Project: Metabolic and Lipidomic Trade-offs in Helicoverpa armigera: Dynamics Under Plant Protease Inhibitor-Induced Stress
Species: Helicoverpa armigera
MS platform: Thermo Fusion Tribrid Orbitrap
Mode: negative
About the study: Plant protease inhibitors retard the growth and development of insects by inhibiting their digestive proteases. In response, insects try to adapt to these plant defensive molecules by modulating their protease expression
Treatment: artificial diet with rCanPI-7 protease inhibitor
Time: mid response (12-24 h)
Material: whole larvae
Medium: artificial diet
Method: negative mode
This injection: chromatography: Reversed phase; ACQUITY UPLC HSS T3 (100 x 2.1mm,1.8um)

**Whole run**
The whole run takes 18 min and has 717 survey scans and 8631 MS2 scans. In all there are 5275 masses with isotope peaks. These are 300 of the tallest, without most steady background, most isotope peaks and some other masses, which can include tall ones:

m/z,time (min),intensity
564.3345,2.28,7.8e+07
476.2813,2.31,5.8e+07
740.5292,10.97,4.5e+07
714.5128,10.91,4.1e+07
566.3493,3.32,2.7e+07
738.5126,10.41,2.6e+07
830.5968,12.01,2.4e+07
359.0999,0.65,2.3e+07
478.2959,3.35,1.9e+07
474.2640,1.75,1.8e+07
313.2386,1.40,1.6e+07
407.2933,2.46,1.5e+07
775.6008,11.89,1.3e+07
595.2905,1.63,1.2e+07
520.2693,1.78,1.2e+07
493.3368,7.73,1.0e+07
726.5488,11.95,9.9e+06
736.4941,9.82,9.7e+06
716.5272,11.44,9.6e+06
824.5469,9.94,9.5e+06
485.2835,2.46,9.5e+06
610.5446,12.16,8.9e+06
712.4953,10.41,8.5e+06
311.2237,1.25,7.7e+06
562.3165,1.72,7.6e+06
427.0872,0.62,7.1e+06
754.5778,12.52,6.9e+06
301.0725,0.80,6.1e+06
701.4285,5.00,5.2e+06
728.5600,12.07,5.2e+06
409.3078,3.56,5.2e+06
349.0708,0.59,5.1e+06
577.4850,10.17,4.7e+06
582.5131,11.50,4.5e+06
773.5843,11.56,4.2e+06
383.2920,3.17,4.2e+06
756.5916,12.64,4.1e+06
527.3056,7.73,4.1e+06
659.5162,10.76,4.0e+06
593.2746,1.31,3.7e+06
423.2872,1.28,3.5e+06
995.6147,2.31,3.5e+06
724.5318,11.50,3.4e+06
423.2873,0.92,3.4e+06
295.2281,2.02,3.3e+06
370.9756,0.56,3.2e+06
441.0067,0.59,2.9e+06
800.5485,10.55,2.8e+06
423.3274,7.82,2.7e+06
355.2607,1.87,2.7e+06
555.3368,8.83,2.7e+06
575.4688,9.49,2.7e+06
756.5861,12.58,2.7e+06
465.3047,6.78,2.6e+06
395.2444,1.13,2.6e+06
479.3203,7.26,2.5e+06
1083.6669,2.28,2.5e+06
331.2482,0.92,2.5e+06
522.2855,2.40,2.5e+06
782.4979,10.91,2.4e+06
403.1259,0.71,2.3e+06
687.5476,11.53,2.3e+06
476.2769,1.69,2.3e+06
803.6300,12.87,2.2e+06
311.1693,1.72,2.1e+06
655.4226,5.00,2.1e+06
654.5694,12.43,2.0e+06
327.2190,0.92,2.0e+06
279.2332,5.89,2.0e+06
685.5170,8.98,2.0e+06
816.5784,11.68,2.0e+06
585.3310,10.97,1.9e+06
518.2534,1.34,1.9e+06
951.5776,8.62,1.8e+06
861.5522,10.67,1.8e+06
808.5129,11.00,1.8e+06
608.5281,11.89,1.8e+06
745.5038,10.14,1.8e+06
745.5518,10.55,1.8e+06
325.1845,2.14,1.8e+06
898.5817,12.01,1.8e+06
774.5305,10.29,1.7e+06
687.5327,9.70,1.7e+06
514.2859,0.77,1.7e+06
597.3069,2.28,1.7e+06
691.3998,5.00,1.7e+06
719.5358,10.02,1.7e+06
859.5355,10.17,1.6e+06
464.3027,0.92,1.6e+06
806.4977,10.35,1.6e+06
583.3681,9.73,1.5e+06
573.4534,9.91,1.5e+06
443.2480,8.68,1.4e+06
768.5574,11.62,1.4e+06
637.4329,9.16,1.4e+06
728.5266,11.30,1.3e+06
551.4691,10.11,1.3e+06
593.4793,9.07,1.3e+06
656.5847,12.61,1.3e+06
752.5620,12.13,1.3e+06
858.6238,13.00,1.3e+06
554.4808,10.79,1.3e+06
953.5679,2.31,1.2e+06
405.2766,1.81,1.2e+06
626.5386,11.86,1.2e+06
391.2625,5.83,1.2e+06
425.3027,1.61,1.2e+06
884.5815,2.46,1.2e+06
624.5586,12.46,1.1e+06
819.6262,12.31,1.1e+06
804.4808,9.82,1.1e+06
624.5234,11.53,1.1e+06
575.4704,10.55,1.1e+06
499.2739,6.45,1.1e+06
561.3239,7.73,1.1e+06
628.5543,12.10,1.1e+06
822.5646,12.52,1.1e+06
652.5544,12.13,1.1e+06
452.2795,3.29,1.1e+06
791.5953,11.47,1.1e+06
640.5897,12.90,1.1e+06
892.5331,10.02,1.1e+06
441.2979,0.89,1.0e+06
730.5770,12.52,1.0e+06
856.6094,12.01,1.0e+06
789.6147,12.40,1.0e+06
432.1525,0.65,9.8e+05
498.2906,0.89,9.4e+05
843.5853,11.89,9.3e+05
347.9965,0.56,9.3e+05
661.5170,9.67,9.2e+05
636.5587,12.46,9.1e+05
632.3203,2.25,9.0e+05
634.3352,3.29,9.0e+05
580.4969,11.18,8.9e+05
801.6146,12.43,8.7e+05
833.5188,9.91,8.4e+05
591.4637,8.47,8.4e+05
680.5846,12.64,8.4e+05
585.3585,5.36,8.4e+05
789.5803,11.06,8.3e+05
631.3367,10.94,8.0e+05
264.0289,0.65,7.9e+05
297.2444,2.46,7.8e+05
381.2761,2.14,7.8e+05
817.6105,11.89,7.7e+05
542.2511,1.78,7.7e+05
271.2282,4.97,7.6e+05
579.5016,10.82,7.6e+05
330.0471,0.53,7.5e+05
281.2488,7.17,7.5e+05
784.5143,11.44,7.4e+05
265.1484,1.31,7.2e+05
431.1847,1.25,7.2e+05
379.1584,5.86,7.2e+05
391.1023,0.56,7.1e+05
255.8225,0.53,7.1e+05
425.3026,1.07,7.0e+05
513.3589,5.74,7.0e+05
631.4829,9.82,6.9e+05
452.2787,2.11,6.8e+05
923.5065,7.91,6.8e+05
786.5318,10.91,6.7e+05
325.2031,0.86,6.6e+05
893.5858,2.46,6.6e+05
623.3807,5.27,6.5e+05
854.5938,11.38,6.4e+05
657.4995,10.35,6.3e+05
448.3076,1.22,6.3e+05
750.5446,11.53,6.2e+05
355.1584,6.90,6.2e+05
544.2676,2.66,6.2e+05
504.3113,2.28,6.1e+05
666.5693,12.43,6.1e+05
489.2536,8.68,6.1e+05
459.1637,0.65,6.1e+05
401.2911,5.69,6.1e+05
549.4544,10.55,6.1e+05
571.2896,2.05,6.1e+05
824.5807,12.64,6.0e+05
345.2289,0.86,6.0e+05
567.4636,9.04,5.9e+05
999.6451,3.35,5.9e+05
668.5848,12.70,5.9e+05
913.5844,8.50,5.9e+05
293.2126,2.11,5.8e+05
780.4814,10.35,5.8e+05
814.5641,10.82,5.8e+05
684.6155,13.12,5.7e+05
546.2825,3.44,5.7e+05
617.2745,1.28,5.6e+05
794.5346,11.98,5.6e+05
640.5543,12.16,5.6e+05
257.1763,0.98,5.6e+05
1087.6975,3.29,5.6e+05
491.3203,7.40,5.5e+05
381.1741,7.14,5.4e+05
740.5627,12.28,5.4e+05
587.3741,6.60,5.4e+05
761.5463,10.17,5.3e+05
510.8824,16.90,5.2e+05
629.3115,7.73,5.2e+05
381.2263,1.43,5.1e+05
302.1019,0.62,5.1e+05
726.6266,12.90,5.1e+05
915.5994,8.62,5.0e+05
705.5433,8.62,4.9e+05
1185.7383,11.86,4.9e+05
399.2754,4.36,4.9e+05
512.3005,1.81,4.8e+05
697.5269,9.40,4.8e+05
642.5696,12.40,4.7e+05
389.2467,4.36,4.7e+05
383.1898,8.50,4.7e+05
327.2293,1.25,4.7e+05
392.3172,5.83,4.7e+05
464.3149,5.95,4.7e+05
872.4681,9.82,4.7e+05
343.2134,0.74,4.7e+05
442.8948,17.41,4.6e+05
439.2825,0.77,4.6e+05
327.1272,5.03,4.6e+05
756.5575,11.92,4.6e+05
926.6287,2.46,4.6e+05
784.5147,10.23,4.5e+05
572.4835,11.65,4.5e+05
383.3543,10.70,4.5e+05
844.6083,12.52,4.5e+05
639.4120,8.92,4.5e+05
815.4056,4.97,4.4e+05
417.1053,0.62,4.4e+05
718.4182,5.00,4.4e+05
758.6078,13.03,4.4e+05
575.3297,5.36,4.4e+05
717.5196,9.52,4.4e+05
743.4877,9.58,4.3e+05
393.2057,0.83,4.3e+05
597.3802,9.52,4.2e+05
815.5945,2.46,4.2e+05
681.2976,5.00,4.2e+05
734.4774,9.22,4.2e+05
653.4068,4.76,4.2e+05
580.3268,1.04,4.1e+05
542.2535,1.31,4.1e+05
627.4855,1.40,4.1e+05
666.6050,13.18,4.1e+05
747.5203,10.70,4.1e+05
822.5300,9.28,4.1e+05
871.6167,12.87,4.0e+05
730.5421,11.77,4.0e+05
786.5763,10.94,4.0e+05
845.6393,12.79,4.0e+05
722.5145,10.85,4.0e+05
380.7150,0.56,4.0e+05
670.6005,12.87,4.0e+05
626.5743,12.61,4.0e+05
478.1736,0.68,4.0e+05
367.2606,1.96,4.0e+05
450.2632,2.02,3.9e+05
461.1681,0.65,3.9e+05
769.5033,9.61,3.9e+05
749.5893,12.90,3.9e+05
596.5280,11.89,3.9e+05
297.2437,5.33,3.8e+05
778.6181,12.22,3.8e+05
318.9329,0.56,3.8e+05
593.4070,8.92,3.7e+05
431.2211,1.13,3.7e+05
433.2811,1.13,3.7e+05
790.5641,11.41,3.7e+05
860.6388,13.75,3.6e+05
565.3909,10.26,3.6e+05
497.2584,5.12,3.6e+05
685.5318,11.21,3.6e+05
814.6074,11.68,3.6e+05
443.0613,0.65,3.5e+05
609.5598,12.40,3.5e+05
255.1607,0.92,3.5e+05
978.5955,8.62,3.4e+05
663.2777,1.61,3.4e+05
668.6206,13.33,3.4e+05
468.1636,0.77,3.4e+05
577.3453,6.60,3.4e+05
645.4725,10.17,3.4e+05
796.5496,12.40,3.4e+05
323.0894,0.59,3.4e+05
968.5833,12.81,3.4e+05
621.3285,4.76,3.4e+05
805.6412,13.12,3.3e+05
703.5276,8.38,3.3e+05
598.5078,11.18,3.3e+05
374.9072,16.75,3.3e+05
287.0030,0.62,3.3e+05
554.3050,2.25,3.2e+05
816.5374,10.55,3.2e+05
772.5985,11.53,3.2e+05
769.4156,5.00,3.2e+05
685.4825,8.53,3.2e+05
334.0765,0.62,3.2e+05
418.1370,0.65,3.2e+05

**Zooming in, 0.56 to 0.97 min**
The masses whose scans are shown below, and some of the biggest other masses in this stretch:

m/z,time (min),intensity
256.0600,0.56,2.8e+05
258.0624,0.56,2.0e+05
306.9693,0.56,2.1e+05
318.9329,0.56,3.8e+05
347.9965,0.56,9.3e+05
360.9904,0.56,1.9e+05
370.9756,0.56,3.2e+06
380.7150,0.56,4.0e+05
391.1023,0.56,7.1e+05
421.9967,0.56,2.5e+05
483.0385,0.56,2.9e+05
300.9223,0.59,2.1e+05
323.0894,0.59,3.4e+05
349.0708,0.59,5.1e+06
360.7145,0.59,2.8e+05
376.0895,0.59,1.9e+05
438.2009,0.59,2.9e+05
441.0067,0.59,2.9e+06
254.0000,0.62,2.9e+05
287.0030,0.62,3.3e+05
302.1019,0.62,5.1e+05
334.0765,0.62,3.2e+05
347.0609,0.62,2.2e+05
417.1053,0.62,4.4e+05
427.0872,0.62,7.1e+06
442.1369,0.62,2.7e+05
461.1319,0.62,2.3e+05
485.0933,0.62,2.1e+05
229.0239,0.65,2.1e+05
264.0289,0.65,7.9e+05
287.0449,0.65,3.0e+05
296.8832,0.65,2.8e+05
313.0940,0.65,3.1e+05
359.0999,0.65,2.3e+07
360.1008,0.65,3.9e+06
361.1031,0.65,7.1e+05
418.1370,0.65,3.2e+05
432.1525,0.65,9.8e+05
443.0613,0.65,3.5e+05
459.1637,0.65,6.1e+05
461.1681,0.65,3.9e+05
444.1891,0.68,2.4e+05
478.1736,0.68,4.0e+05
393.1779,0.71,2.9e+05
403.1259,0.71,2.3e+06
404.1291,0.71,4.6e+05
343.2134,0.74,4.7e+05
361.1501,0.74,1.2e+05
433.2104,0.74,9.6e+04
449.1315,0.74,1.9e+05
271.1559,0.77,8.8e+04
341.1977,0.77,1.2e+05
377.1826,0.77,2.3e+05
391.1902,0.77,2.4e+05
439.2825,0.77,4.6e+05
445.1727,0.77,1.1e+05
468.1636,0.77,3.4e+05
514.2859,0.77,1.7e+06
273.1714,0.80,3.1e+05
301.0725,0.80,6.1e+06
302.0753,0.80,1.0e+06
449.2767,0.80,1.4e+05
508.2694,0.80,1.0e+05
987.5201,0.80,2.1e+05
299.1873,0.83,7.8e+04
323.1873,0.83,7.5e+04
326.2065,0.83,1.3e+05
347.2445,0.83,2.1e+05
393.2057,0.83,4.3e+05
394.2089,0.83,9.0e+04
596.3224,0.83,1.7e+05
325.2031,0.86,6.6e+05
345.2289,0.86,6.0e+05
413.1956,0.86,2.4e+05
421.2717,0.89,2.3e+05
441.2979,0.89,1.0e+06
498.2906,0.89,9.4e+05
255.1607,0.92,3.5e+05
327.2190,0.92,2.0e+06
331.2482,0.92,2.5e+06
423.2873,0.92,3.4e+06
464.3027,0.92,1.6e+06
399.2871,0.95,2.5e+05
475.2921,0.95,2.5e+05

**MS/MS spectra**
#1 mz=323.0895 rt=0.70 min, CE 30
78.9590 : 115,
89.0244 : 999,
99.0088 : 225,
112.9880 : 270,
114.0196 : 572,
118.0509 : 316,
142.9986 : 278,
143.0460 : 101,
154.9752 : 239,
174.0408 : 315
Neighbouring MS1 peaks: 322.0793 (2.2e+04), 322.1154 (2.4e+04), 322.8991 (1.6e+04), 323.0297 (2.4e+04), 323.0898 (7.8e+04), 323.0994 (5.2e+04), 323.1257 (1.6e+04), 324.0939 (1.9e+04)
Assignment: Ranked ion formulas (unconfirmed): C14H15N2O7- 0.61. If right, neutral C14H16N2O7, [M-H]-. If C14H15N2O7-: fragment formulas: 174.0408 C6H8NO5-, 143.0460 C5H7N2O3-, 142.9986 C5H3O5-, 118.0509 C4H8NO3-, 114.0196 C4H4NO3-, 112.9880 C4HO4-, 99.0088 C4H3O3-, 89.0244 C3H5O3-. The spectrum may be mixed.

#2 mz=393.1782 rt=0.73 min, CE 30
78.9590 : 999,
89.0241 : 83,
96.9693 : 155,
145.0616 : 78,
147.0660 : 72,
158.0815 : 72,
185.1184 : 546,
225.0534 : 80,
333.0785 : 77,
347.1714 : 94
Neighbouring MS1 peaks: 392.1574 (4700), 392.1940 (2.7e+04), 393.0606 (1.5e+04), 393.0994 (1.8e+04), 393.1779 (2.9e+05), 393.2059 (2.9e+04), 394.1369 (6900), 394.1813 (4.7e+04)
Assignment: Tentative composition C17H29O10-.

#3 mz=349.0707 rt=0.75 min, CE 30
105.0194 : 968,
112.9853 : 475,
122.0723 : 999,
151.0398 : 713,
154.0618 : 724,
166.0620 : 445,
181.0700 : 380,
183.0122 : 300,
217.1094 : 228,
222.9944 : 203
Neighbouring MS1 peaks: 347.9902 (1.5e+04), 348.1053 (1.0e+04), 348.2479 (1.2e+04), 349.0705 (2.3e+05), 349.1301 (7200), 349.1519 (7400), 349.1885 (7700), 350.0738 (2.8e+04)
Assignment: Tentative composition C14H18ClO8-. A better scan would help confirm this.

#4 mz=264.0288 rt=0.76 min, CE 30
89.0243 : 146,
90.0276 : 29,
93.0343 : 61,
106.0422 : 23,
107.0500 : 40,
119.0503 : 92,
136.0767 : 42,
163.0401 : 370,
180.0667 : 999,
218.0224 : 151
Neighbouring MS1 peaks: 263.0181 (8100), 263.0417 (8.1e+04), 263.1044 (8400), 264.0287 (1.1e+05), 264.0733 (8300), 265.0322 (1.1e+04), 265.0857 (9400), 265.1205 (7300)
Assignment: Ranked ion formulas (unconfirmed): C9H11ClNO6- 0.34. Neutral losses: CH2O2 to 218.0224.

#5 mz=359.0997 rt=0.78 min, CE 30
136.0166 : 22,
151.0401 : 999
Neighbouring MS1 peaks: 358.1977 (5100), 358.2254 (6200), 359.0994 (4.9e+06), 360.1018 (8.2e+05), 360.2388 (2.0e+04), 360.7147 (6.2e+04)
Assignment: [M+HCOO]- of C14H18O8; a weak lead is COC(=O)c1ccc(OC2OC(CO)C(O)C(O)C2O)cc1 or something close to it. Confidence 0.51. Class: Organooxygen compounds.
Peaks: m/z 151.0401 C8H7O3-

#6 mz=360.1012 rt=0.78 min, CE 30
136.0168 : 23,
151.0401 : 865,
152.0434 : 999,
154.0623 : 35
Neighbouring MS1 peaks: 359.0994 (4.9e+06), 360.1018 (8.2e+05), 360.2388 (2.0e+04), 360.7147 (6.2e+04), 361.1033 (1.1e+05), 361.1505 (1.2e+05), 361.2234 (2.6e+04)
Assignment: Ion formula C15H19O10-; adduct and structure open. What was isolated is the M+1 isotope of that ion.

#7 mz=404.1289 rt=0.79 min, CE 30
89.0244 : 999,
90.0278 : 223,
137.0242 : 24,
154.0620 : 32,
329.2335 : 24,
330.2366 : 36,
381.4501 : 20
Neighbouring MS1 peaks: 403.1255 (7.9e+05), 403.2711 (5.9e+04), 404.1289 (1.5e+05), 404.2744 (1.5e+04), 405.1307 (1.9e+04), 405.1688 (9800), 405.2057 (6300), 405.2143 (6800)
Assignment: Ion formula C17H23O11-; adduct and structure open. What was isolated is the M+1 isotope of that ion. Confidence 0.91.

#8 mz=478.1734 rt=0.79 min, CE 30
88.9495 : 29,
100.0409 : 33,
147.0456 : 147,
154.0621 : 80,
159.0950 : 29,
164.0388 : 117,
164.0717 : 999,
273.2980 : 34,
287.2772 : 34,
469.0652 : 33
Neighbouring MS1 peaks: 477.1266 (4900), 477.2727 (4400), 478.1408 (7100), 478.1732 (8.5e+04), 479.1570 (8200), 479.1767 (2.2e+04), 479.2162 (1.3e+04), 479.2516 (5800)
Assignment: Not annotated.

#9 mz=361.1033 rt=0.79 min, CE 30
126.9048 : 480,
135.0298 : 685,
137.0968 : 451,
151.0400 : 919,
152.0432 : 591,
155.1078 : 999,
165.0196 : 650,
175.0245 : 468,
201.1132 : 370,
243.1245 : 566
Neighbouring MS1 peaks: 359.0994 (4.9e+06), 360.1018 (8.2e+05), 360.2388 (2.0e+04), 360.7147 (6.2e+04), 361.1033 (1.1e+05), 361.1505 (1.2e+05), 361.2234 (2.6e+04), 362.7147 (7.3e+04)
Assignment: Ranked ion formulas (unconfirmed): C10H22N2O10P- 0.21. The spectrum may be mixed.

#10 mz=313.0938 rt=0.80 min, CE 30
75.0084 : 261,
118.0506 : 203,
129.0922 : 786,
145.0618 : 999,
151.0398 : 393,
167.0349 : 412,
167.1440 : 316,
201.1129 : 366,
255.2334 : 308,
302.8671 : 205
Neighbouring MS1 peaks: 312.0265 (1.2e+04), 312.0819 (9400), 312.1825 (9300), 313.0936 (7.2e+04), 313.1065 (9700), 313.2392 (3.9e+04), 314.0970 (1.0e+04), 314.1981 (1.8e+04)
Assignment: Comes out with scan 5, and the two masses fit one molecule, C14H18O8, as [M+HCOO]- there and [M-H]- here. The ion is then C14H17O8-.

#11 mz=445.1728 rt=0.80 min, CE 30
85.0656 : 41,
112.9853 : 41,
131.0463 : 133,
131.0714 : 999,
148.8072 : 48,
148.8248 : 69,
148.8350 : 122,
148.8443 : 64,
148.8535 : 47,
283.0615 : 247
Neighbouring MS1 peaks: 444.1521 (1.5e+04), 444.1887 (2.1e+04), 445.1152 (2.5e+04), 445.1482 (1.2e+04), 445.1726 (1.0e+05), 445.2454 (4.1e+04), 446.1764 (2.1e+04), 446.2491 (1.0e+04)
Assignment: Ranked ion formulas (unconfirmed): C21H25N4O7- 0.15.

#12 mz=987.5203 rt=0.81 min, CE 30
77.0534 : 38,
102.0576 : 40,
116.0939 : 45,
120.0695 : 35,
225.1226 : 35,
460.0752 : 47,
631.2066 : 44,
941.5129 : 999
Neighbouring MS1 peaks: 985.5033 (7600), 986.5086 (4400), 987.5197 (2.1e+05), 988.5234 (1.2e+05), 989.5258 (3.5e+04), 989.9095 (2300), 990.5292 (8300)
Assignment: Tentative composition C49H79O20-. Confidence 0.85.
Peaks: m/z 631.2066 C24H39O19- | m/z 941.5129 C48H77O18- (loss of CH2O2)

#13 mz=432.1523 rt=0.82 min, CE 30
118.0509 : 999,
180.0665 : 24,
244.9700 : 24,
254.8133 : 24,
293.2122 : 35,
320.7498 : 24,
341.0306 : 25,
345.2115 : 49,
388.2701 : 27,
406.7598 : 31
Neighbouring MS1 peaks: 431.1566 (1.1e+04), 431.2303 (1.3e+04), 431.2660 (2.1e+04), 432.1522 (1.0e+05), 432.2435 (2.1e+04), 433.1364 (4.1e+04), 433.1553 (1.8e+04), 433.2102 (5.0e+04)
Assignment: Ranked ion formulas (unconfirmed): C18H26NO11- 0.72. If right, neutral C18H27NO11, [M-H]-.

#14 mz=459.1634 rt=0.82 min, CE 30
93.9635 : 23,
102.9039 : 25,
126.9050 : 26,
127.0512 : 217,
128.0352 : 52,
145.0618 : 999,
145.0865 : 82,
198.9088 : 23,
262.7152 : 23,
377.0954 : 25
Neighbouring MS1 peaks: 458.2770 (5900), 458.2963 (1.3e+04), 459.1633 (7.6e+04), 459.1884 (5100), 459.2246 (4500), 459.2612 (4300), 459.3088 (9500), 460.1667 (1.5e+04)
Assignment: Ranked ion formulas (unconfirmed): C19H27N2O11- 0.63. If right, neutral C19H28N2O11, [M-H]-. If C19H27N2O11-: assigned ions: 145.0865 C7H13O3-, 145.0618 C5H9N2O3-, 128.0352 C5H6NO3-, 127.0512 C5H7N2O2-.

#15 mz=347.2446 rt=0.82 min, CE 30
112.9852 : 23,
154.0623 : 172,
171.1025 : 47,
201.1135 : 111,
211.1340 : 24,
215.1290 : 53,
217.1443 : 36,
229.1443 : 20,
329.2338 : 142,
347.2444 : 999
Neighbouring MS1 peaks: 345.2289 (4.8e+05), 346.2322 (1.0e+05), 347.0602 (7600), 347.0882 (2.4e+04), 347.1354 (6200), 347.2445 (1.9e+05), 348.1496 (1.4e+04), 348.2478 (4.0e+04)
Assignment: C18H35O6-; most likely C18H36O6 as [M-H]-. No structure assigned. Confidence 0.98. Class: Fatty Acyls.
Ranked candidates for C18H36O6 [M-H]-: 9,10,12,13-Tetrahydroxyoctadecanoic acid, CCCCCC(O)C(O)CC(O)C(O)CCCCCCCC(=O)O (49%) | 9,10,11,12-tetrahydroxyoctadecanoic acid, CCCCCCC(O)C(O)C(O)C(O)CCCCCCCC(=O)O (6%) | other (45%)
Peaks: m/z 171.1025 C9H15O3- | m/z 201.1135 C10H17O4- | m/z 215.1290 C11H19O4- | m/z 217.1443 C11H21O4- | m/z 229.1443 C12H21O4- | m/z 329.2338 C18H33O5- (loss of H2O) | m/z 347.2444 precursor

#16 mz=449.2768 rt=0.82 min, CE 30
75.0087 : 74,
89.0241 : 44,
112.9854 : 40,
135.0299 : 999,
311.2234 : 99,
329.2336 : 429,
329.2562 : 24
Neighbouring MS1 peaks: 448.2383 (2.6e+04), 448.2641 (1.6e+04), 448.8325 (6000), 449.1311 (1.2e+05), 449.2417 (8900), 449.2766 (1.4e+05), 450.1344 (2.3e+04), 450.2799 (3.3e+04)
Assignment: Tentative composition C22H41O9-. Confidence 0.50.
Peaks: m/z 75.0087 C2H3O3- | m/z 89.0241 C3H5O3- | m/z 135.0299 C4H7O5- | m/z 311.2234 C18H31O4- | m/z 329.2336 C18H33O5-

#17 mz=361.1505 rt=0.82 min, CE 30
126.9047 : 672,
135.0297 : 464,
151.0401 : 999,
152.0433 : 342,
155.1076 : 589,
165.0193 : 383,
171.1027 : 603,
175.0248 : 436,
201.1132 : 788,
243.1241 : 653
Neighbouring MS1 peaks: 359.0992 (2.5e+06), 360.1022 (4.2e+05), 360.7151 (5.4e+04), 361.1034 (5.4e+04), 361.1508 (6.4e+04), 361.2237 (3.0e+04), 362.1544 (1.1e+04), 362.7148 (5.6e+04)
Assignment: Tentative composition C16H25O9-. This ion alone may not settle the call. Confidence 0.75. The spectrum may be mixed.
Peaks: m/z 135.0297 C4H7O5- | m/z 151.0401 C8H7O3- | m/z 155.1076 C9H15O2- | m/z 165.0193 C8H5O4- | m/z 171.1027 C9H15O3- | m/z 175.0248 C6H7O6- | m/z 201.1132 C10H17O4- | m/z 243.1241 C12H19O5-

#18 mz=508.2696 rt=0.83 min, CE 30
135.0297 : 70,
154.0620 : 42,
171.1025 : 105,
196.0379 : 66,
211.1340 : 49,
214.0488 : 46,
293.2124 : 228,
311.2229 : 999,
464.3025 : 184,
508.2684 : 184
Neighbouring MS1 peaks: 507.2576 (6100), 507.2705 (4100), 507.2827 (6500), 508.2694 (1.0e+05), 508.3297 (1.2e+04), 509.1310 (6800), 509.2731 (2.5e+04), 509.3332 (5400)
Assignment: A weak lead: LPE 18:2;O2, C23H44NO9P, [M-H]-. Confidence 0.63.
Peaks: m/z 135.0297 C4H7O5- | m/z 171.1025 C9H15O3- | m/z 196.0379 C5H11NO5P- | m/z 211.1340 C12H19O3- | m/z 214.0488 C5H13NO6P- | m/z 293.2124 C18H29O3- | m/z 311.2229 C18H31O4- | m/z 508.2684 precursor

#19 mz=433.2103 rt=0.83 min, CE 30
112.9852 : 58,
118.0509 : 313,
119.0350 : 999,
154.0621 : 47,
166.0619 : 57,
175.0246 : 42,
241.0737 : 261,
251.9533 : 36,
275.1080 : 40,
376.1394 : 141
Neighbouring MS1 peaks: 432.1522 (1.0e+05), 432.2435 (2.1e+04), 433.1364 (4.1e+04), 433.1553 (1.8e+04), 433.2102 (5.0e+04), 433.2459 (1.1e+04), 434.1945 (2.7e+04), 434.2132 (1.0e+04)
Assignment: Ranked ion formulas (unconfirmed): C21H29N4O6- 0.57. If C21H29N4O6-: fragment formulas: 275.1080 C19H15O2-, 241.0737 C12H9N4O2-, 175.0246 C6H7O6-, 166.0619 C7H8N3O2-, 154.0621 C6H8N3O2-, 119.0350 C4H7O4-, 118.0509 C4H8NO3-. The spectrum may be mixed.

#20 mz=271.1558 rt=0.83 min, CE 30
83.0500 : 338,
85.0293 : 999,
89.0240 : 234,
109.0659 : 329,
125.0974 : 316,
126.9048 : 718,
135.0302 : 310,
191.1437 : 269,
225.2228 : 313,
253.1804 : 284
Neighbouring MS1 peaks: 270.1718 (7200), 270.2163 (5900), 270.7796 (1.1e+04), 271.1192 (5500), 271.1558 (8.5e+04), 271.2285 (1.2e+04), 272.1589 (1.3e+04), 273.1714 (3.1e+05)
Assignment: Tentative composition C14H23O5-. Confidence 0.89.
Peaks: m/z 83.0500 C5H7O- | m/z 85.0293 C4H5O2- | m/z 89.0240 C3H5O3- | m/z 109.0659 C7H9O- | m/z 125.0974 C8H13O- | m/z 135.0302 C4H7O5- | m/z 191.1437 C13H19O- (loss of CH4O4)

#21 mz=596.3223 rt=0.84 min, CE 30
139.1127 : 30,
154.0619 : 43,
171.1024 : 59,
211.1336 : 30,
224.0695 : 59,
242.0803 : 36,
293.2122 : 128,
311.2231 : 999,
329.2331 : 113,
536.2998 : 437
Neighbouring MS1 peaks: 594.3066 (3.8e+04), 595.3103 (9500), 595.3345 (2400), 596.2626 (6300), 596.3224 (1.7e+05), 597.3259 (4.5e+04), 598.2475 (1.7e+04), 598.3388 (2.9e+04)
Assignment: A weak lead: LPC 18:2;O2, C26H50NO9P, [M+HCOO]-. Confidence 0.76.
Peaks: m/z 171.1024 C9H15O3- | m/z 224.0695 C7H15NO5P- | m/z 293.2122 C18H29O3- | m/z 311.2231 C18H31O4- | m/z 329.2331 C18H33O5- | m/z 536.2998 C25H47NO9P- (loss of C2H4O2)

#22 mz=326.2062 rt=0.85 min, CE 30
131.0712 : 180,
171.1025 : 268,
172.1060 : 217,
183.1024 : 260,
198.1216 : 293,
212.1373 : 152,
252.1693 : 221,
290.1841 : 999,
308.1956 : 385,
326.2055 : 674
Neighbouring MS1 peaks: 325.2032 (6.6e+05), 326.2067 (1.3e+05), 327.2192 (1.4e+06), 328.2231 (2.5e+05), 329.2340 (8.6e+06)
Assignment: Ion formula C18H29O5-; adduct and structure open. What was isolated is the M+1 isotope of that ion.

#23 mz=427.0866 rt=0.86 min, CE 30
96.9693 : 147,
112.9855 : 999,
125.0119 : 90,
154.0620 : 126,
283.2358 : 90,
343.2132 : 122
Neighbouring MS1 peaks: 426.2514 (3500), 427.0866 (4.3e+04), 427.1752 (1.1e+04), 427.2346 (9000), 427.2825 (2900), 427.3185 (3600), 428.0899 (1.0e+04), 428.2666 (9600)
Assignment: Comes out with scan 5, and the two masses fit one molecule, C14H18O8, as [M+HCOO]- there and [M+HCOO+HCOONa]- here. So this ion is probably C16H20NaO12-.
Peaks: m/z 112.9855 C2H2NaO4-

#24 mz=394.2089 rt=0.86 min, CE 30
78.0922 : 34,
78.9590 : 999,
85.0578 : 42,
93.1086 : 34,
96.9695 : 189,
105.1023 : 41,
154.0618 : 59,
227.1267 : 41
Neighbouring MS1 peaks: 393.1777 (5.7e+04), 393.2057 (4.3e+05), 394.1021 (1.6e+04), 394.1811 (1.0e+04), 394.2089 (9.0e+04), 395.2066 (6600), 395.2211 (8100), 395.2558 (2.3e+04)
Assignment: C18H34O7P-; most likely C18H35O7P as [M-H]-. No structure assigned. What was isolated is the M+1 isotope of that ion. Confidence 0.89.

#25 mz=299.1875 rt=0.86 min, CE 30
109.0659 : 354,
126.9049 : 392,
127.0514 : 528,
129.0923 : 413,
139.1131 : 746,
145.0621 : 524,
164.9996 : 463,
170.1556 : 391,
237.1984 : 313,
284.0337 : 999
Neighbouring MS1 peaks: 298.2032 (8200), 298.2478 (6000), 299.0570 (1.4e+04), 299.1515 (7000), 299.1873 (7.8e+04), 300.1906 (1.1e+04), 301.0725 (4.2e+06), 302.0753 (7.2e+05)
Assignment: Ion formula C16H27O5-; adduct and structure open. A better scan would help confirm this. Much of the strong signal is not assigned to this ion.

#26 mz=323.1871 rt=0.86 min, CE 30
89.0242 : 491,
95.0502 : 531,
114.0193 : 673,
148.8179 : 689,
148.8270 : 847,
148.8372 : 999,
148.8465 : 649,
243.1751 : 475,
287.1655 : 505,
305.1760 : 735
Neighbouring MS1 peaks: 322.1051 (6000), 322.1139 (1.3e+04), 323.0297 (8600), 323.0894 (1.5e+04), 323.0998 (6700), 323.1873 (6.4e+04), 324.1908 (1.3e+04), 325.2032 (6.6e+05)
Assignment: Tentative composition C18H27O5-. Much of the strong signal is not assigned to this ion.

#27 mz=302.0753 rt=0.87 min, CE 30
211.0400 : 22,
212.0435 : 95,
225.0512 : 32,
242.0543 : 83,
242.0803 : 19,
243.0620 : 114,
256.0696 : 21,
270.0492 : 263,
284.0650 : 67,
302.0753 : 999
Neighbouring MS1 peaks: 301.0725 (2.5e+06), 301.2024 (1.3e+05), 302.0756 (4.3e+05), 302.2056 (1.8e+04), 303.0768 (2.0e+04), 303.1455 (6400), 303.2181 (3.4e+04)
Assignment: Tentative composition C16H13O6-. What was isolated is the M+1 isotope of that ion.

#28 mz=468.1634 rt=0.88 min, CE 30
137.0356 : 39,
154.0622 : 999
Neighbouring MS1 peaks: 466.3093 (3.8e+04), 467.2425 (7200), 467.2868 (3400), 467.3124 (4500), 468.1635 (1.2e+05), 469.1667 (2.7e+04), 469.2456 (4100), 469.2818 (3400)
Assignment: No annotation.

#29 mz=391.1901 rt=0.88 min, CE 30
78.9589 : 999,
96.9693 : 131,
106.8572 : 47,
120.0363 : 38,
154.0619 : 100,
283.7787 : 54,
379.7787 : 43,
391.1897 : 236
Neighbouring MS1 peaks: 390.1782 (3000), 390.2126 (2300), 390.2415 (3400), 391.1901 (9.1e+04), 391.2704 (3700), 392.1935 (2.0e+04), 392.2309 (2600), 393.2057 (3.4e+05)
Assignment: Tentative composition C18H32O7P-. Confidence 0.65.
Peaks: m/z 78.9589 O3P- | m/z 96.9693 H2O4P- | m/z 391.1897 precursor

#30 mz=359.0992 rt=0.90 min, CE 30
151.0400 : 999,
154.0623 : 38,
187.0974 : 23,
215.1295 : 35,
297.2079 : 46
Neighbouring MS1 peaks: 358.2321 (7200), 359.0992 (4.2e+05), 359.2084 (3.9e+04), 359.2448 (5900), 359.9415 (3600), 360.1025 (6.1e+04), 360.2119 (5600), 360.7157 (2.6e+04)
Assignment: [M+HCOO]- of C14H18O8; a weak lead is COC(=O)c1ccc(OC2OC(CO)C(O)C(O)C2O)cc1 or something close to it. Confidence 0.66. Class: Organooxygen compounds.
Peaks: m/z 151.0400 C8H7O3-

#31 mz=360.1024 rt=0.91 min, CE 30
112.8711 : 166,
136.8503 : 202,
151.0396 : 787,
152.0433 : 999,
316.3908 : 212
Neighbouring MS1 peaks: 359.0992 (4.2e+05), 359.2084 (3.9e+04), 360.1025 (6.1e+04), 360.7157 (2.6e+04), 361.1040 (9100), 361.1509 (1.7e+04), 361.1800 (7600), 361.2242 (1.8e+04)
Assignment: Ion formula C15H19O10-; adduct and structure open. What was isolated is the M+1 isotope of that ion.

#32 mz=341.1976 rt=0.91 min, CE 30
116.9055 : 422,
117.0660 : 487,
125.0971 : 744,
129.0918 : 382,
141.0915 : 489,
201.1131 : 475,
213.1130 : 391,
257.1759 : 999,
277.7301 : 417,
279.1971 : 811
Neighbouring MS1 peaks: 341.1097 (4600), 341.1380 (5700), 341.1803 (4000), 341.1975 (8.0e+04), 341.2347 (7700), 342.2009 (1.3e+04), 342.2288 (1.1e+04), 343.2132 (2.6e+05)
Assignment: Tentative composition C18H29O6-. Confidence 0.75.
Peaks: m/z 125.0971 C8H13O- | m/z 129.0918 C7H13O2- | m/z 141.0915 C8H13O2- | m/z 201.1131 C10H17O4- | m/z 213.1130 C11H17O4- | m/z 257.1759 C14H25O4- (loss of C4H4O2) | m/z 279.1971 C17H27O3- (loss of CH2O3)

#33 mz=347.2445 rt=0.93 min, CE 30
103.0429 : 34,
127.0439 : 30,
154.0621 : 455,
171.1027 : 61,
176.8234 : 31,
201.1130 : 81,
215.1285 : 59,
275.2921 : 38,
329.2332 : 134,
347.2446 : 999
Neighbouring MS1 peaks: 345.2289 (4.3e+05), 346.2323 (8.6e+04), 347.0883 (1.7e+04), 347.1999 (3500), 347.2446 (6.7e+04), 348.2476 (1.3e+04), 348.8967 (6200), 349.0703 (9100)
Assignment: C18H35O6-; most likely C18H36O6 as [M-H]-. No structure assigned.

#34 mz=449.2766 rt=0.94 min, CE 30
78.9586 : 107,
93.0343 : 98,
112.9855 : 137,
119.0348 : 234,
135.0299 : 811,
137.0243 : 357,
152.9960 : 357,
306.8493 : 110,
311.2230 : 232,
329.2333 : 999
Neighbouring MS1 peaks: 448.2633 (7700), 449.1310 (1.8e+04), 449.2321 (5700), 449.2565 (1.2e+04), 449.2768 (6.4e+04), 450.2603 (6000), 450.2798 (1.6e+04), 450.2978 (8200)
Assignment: Tentative composition C22H41O9-. Confidence 0.50.
Peaks: m/z 93.0343 C6H5O- | m/z 119.0348 C4H7O4- | m/z 135.0299 C4H7O5- | m/z 137.0243 C7H5O3- | m/z 311.2230 C18H31O4- | m/z 329.2333 C18H33O5-

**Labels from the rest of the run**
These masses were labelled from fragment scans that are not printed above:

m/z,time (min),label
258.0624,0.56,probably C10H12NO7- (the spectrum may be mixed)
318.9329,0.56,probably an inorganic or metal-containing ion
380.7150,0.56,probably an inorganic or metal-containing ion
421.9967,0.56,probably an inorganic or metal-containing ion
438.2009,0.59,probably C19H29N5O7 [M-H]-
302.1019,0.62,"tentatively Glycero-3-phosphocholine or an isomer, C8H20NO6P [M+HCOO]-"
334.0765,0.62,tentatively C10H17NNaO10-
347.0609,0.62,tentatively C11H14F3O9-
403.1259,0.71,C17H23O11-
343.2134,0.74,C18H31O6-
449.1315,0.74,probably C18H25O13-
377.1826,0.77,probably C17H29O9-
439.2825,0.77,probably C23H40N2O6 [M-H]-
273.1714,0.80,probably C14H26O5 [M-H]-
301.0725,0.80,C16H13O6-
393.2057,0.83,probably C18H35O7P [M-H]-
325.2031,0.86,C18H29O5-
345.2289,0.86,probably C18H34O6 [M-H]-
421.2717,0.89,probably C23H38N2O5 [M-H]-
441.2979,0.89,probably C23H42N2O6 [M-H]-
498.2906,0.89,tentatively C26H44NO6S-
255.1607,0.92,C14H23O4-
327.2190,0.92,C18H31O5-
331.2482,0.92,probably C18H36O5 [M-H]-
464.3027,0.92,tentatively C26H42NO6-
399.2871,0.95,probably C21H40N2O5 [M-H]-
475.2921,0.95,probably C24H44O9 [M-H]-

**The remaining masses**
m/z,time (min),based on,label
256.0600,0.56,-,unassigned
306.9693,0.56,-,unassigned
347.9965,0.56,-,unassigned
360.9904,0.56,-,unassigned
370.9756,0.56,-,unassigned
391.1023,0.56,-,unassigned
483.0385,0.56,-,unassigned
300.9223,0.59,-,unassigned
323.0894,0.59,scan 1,unassigned
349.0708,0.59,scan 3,"tentatively C14H18ClO8-, which with 376.0895 fits [M+Cl]- of C14H18O8"
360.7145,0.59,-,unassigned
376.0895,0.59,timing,probably [M+NO3]- of the molecule that gives 349.0708 (tentatively C14H18O8)
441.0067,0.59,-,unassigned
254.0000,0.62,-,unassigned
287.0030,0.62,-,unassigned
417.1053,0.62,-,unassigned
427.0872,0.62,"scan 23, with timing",probably [M+HCOO+HCOONa]- of the molecule that gives 359.0999 (tentatively COC(=O)c1ccc(OC2OC(CO)C(O)C(O)C2O)cc1 or an isomer)
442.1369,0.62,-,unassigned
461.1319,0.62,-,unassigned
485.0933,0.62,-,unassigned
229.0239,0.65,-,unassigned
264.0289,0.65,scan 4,unassigned
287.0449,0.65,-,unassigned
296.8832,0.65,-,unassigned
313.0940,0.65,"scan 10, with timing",probably [M-H]- of the molecule that gives 359.0999 (tentatively COC(=O)c1ccc(OC2OC(CO)C(O)C(O)C2O)cc1 or an isomer)
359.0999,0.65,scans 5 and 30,"tentatively COC(=O)c1ccc(OC2OC(CO)C(O)C(O)C2O)cc1 or an isomer, C14H18O8 [M+HCOO]-"
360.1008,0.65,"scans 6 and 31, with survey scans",probably an isotope peak of 359.0999
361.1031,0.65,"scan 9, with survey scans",probably an isotope peak of 359.0999
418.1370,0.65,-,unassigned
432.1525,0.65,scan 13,unassigned
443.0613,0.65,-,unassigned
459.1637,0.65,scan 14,unassigned
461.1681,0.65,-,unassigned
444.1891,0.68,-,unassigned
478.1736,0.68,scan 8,unassigned
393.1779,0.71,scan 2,tentatively C17H29O10-
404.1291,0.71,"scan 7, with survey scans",probably an isotope peak of 403.1259
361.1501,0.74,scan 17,tentatively C16H25O9- (the spectrum may be mixed)
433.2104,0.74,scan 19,unassigned
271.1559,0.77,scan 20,tentatively C14H23O5-
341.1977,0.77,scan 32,tentatively C18H29O6-
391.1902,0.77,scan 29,tentatively C18H32O7P-
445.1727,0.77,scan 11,unassigned
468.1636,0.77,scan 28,unassigned
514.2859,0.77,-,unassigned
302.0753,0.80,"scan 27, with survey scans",probably an isotope peak of 301.0725
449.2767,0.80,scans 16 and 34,tentatively C22H41O9-
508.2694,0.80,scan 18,"tentatively LPE 18:2;O2, C23H44NO9P [M-H]-"
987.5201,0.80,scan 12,tentatively C49H79O20-
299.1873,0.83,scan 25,probably C16H27O5- (the spectrum may be mixed)
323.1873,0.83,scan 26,tentatively C18H27O5- (the spectrum may be mixed)
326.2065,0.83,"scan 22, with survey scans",probably an isotope peak of 325.2031
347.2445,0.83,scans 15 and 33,probably C18H36O6 [M-H]-
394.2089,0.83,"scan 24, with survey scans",probably an isotope peak of 393.2057
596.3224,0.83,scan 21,"tentatively LPC 18:2;O2, C26H50NO9P [M+HCOO]-"
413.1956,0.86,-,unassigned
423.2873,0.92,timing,probably [M-H-H2O]- of the molecule that gives 441.2979 (C23H42N2O6)

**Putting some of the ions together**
- At 0.59 min, 2 masses probably come from one molecule, C14H18O8: 349.0708 [M+Cl]- and 376.0895 [M+NO3]-.
- At 0.65 min, 3 masses probably come from one molecule, tentatively COC(=O)c1ccc(OC2OC(CO)C(O)C(O)C2O)cc1 or an isomer (C14H18O8): 359.0999 [M+HCOO]-, 313.0940 [M-H]- and 427.0872 [M+HCOO+HCOONa]-.
- At 0.89 min, 2 masses probably come from one molecule, C23H42N2O6: 441.2979 [M-H]- and 423.2873 [M-H-H2O]-.